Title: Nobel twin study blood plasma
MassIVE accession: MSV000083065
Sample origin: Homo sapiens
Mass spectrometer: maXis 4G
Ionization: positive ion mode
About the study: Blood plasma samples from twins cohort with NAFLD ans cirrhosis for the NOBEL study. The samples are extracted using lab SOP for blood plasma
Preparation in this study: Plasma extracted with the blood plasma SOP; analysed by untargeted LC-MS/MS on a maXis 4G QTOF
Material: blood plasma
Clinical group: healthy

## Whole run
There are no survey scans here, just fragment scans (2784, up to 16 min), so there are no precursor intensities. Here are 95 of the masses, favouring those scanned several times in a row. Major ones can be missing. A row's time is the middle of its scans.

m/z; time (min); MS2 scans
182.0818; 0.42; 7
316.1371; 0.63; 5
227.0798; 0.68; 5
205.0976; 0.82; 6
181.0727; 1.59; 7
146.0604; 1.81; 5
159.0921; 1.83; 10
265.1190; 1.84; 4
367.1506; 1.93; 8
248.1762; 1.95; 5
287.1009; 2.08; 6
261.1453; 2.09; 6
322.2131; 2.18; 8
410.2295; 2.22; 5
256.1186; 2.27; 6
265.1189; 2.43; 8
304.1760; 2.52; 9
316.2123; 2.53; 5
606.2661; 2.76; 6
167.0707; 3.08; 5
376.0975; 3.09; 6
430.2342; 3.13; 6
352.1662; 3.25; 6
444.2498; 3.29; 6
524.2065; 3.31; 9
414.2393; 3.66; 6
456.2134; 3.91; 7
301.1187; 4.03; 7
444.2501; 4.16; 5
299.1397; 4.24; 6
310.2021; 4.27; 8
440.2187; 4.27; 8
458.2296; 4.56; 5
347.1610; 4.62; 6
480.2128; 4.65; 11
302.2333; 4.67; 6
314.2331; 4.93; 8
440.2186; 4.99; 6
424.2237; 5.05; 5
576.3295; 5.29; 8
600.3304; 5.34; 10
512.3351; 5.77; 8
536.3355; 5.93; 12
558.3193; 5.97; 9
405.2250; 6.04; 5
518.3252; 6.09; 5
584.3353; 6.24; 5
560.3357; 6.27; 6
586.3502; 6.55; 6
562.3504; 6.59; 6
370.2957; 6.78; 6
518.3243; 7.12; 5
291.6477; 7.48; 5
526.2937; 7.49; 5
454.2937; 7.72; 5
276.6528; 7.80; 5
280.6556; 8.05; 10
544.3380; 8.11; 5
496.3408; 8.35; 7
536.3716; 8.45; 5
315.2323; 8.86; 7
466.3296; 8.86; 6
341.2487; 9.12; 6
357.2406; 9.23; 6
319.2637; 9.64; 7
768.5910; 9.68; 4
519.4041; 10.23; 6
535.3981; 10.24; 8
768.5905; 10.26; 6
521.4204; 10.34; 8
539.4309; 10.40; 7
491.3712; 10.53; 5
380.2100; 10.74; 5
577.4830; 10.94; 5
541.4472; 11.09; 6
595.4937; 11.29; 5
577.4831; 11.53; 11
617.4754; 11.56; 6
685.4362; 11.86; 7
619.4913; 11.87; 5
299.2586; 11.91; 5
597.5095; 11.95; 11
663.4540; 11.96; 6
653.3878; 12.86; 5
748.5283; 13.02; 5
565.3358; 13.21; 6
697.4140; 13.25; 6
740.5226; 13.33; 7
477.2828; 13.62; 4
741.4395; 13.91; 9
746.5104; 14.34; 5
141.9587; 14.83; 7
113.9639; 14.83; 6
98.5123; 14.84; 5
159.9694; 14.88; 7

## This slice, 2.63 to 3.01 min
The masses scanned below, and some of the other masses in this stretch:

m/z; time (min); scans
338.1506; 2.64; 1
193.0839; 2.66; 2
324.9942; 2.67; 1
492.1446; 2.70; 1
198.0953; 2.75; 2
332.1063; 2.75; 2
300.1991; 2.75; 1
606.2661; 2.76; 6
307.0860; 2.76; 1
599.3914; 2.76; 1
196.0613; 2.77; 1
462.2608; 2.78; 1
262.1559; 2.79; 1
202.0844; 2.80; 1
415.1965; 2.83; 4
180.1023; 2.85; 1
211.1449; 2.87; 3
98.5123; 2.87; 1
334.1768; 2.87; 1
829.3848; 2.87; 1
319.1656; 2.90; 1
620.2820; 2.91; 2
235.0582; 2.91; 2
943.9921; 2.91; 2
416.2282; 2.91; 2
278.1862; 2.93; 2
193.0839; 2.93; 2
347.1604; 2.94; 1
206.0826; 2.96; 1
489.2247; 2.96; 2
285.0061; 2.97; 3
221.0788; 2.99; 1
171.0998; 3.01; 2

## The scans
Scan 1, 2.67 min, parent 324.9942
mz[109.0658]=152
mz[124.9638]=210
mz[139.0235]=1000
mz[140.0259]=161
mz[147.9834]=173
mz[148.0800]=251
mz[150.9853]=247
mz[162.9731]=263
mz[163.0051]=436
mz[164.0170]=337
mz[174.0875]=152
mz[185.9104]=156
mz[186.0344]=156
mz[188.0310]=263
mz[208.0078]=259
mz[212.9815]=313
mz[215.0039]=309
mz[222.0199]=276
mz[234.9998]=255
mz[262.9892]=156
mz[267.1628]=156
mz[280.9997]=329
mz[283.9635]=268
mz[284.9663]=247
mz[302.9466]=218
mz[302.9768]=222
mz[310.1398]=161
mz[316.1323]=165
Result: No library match. No confident formula.

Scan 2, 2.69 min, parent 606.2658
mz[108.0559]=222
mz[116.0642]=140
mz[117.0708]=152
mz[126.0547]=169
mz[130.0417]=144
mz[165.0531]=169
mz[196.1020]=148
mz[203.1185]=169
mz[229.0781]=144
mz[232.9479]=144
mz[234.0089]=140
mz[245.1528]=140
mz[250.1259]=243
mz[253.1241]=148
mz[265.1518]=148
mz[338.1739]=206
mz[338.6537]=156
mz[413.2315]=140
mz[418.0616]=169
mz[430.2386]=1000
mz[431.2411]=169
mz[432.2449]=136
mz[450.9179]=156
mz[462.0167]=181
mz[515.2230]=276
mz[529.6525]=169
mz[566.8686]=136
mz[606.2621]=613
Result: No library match. No confident formula. Small ions: 126.0547 C6H8NO2+, 108.0559 C5H6N3+.

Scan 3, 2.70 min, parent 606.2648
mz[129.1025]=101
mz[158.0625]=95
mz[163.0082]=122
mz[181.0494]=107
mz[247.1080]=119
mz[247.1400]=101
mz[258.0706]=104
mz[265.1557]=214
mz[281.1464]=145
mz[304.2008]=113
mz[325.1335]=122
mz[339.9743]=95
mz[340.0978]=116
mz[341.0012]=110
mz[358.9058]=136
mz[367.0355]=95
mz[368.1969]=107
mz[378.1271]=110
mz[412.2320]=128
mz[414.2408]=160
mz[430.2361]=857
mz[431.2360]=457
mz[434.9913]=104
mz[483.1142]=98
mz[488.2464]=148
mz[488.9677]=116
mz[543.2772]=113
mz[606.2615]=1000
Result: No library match. No confident formula. Small ions: 129.1025 C6H13N2O+.

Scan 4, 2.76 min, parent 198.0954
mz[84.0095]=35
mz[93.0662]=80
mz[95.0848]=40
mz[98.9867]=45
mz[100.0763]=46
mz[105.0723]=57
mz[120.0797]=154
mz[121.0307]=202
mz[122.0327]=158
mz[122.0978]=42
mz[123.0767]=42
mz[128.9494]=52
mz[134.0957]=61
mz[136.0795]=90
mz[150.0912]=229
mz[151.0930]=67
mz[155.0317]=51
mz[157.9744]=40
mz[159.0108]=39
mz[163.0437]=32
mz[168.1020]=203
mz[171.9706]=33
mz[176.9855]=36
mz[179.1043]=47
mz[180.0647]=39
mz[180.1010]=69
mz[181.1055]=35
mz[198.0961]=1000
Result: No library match. No confident formula. Precursor loses CH4S to 150.0912. Small ions: 150.0912 C9H12NO+, 100.0763 C5H10NO+.

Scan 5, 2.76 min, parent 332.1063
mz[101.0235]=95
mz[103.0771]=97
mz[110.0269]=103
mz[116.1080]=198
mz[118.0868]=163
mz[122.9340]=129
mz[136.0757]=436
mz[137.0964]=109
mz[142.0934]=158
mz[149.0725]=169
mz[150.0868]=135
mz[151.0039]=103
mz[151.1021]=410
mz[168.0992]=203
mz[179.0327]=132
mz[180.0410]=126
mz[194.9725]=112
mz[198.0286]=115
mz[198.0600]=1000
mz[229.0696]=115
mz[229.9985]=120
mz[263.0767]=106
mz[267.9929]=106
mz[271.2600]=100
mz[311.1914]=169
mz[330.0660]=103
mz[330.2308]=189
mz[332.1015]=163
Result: Tentative composition C16H18N3O3S+.

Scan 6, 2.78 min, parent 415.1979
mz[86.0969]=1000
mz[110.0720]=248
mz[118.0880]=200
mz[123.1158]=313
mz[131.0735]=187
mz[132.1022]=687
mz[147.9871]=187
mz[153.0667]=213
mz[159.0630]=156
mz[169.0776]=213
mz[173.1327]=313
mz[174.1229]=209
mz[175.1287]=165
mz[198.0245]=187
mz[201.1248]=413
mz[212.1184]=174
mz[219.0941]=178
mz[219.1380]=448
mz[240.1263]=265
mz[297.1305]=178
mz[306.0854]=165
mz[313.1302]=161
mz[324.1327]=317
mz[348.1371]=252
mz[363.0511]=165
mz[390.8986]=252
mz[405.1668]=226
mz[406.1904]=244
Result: Tentative composition C21H27N4O5+.

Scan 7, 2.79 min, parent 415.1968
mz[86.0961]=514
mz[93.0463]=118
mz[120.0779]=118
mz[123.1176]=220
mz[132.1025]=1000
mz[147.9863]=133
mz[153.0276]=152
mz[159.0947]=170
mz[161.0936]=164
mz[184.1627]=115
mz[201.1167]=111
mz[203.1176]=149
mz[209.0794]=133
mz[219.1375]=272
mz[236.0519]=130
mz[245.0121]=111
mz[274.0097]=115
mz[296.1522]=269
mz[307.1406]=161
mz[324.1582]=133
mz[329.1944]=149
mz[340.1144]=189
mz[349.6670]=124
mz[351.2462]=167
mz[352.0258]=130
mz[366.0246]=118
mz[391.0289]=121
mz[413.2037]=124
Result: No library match. No confident formula. Small ions: 132.1025 C6H14NO2+, 86.0961 C5H12N+.

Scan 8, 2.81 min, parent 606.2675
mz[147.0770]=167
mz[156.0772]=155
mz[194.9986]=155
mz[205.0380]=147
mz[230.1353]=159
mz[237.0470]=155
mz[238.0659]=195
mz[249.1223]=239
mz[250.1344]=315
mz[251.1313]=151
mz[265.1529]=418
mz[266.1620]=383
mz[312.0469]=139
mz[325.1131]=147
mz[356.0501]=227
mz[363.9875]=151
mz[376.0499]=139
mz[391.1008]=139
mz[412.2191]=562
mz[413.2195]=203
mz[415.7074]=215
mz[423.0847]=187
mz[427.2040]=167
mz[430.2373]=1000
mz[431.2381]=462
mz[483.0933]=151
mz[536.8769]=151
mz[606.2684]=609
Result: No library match. No confident formula. Small ions: 156.0772 C6H10N3O2+, 147.0770 C5H11N2O3+.

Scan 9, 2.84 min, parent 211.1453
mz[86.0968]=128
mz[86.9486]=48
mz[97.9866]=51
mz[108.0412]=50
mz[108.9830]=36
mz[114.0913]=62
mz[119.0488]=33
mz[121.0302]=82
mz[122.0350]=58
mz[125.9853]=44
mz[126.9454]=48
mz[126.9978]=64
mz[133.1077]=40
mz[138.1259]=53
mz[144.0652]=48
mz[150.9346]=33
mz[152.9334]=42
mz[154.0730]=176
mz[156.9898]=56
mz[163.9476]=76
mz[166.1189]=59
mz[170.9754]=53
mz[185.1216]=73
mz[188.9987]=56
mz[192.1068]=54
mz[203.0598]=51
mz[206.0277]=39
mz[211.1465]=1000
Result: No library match. No confident formula. Small ions: 114.0913 C6H12NO+, 86.0968 C5H12N+.

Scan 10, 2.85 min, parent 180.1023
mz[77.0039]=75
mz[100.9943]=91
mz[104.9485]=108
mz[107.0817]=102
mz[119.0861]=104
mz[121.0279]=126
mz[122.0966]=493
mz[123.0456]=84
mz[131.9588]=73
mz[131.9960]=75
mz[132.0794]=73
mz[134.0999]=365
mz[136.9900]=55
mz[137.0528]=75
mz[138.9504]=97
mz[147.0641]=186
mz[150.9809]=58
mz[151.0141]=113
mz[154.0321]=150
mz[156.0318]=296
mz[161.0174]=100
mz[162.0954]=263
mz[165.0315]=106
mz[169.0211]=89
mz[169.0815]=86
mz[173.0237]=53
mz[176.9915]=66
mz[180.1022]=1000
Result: Likely formula C10H13NO2 ([M+H]+, ion C10H14NO2+).

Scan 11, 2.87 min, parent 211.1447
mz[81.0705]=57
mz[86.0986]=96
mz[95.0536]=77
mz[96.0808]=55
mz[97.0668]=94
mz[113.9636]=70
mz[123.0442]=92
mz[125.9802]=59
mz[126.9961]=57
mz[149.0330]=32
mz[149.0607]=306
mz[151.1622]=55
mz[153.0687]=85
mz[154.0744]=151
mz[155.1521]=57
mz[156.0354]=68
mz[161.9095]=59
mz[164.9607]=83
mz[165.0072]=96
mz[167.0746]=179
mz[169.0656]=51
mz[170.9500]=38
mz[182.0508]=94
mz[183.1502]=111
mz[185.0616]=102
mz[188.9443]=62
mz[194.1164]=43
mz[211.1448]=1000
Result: Composition C11H19N2O2+; not identified further. A better scan would help confirm this.

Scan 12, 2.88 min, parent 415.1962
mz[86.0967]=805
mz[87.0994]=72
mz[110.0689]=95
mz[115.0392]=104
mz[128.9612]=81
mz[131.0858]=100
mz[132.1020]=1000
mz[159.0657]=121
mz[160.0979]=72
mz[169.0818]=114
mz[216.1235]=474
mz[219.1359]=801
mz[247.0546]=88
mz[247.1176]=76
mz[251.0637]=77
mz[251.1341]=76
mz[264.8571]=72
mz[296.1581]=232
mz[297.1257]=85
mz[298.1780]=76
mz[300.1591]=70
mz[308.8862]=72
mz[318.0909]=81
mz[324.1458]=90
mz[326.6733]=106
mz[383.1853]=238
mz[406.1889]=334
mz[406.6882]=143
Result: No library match. No confident formula. Small ions: 159.0657 C7H11O4+, 132.1020 C6H14NO2+, 131.0858 C10H11+, 115.0392 C5H7O3+, 86.0967 C5H12N+.

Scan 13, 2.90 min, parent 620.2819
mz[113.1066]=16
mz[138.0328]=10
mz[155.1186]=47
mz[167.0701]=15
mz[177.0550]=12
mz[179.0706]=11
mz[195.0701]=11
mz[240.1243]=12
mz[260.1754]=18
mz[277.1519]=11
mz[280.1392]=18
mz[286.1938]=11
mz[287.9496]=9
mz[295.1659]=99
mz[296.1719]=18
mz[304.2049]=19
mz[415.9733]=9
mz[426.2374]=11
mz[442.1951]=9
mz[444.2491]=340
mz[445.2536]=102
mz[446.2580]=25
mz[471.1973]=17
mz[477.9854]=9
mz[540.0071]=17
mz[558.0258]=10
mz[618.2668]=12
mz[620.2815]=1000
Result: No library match. Tentative formulas, best first: C22H46N5O13S+, score 0.21. Precursor loses C6H8O6 to 444.2491. Small ions: 155.1186 C8H15N2O+.

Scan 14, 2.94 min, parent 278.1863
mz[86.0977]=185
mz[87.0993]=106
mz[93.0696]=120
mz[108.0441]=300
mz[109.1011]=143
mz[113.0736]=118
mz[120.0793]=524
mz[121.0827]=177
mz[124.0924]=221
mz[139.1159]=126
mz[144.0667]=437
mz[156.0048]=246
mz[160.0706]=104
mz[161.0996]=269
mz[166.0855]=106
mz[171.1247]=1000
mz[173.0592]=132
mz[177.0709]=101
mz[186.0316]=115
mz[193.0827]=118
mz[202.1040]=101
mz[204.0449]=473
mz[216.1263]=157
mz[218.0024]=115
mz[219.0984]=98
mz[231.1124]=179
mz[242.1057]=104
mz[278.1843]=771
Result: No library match. No confident formula. Small ions: 109.1011 C8H13+, 108.0441 C6H6NO+, 93.0696 C7H9+.

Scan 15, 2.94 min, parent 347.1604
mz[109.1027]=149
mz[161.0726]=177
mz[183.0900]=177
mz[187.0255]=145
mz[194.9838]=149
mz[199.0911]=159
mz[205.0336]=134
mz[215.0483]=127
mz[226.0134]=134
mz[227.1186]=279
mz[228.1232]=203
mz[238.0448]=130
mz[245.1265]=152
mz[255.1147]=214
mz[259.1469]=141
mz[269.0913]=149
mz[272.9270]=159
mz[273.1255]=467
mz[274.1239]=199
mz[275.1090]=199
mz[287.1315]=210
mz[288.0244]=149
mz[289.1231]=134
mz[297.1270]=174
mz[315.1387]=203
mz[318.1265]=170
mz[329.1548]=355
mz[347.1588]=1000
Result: Tentative composition C18H23N2O5+. A better scan would help confirm this.

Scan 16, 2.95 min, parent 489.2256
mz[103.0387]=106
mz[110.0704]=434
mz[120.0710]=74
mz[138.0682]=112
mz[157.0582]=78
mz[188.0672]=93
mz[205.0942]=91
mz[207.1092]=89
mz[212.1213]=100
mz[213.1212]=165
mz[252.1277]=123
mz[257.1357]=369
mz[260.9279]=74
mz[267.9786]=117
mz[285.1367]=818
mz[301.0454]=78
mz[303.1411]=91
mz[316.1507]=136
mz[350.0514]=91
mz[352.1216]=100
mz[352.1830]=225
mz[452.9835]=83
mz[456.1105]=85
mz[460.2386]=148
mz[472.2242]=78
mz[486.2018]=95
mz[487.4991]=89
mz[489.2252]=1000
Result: Composition C26H29N6O4+; not identified further. A better scan would help confirm this.

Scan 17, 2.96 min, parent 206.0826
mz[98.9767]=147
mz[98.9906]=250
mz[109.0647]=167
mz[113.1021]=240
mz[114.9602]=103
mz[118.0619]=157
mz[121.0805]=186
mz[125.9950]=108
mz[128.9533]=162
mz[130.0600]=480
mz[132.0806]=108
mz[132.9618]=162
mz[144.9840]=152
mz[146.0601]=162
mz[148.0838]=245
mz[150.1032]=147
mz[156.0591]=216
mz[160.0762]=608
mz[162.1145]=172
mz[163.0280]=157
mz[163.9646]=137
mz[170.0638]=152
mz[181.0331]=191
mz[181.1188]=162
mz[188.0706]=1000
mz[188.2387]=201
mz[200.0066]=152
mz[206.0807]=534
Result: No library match. No confident formula. Precursor loses CH2O2 to 160.0762. Small ions: 132.0806 C9H10N+, 109.0647 C7H9O+.

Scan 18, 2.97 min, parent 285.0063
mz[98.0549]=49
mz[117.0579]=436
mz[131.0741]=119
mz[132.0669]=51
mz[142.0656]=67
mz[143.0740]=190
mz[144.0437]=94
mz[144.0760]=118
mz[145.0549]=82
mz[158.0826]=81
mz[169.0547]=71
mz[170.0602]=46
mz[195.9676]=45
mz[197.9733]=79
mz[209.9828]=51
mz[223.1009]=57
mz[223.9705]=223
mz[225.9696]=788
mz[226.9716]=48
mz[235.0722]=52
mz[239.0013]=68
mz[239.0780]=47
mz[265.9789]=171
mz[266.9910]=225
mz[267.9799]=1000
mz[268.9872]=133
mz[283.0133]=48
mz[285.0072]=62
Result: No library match. No confident formula. Precursor loses NH3 to 267.9799.

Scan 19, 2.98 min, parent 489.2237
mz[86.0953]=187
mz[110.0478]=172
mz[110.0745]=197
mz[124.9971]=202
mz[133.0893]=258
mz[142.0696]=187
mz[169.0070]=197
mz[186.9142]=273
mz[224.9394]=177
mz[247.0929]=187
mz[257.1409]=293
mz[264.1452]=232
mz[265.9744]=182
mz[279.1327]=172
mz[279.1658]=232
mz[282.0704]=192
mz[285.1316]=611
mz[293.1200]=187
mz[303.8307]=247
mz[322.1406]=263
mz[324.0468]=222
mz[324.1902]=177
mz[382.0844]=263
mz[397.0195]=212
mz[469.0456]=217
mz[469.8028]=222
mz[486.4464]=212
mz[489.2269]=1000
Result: Tentative composition C26H29N6O4+. A better scan would help confirm this.

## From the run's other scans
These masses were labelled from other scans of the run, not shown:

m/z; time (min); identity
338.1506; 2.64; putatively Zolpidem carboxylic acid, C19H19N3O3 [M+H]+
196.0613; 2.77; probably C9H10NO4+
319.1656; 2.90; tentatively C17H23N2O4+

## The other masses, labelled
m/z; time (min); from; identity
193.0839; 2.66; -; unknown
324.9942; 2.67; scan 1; unknown
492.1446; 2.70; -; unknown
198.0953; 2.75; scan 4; unknown
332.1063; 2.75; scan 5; tentatively C16H18N3O3S+
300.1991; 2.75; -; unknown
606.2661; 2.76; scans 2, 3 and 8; unknown
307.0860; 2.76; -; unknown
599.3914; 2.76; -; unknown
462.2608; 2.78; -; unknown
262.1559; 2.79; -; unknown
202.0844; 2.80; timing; probably [M+Na]+ of the molecule that gives 180.1023 (C10H13NO2)
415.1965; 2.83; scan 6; tentatively C21H27N4O5+
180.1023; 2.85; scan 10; probably C10H13NO2 [M+H]+
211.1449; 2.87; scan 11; probably C11H19N2O2+
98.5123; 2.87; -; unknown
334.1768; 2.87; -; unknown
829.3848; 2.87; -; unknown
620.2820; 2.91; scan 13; unknown
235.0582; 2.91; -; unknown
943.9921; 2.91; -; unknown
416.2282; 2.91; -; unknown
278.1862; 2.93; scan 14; unknown
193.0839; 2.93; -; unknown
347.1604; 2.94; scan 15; tentatively C18H23N2O5+
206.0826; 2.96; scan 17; unknown
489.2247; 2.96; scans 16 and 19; probably C26H29N6O4+
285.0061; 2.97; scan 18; unknown
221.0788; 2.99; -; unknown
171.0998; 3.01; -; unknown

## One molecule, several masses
- At 2.85 min, 2 masses probably come from one molecule, C10H13NO2: 180.1023 [M+H]+ and 202.0844 [M+Na]+.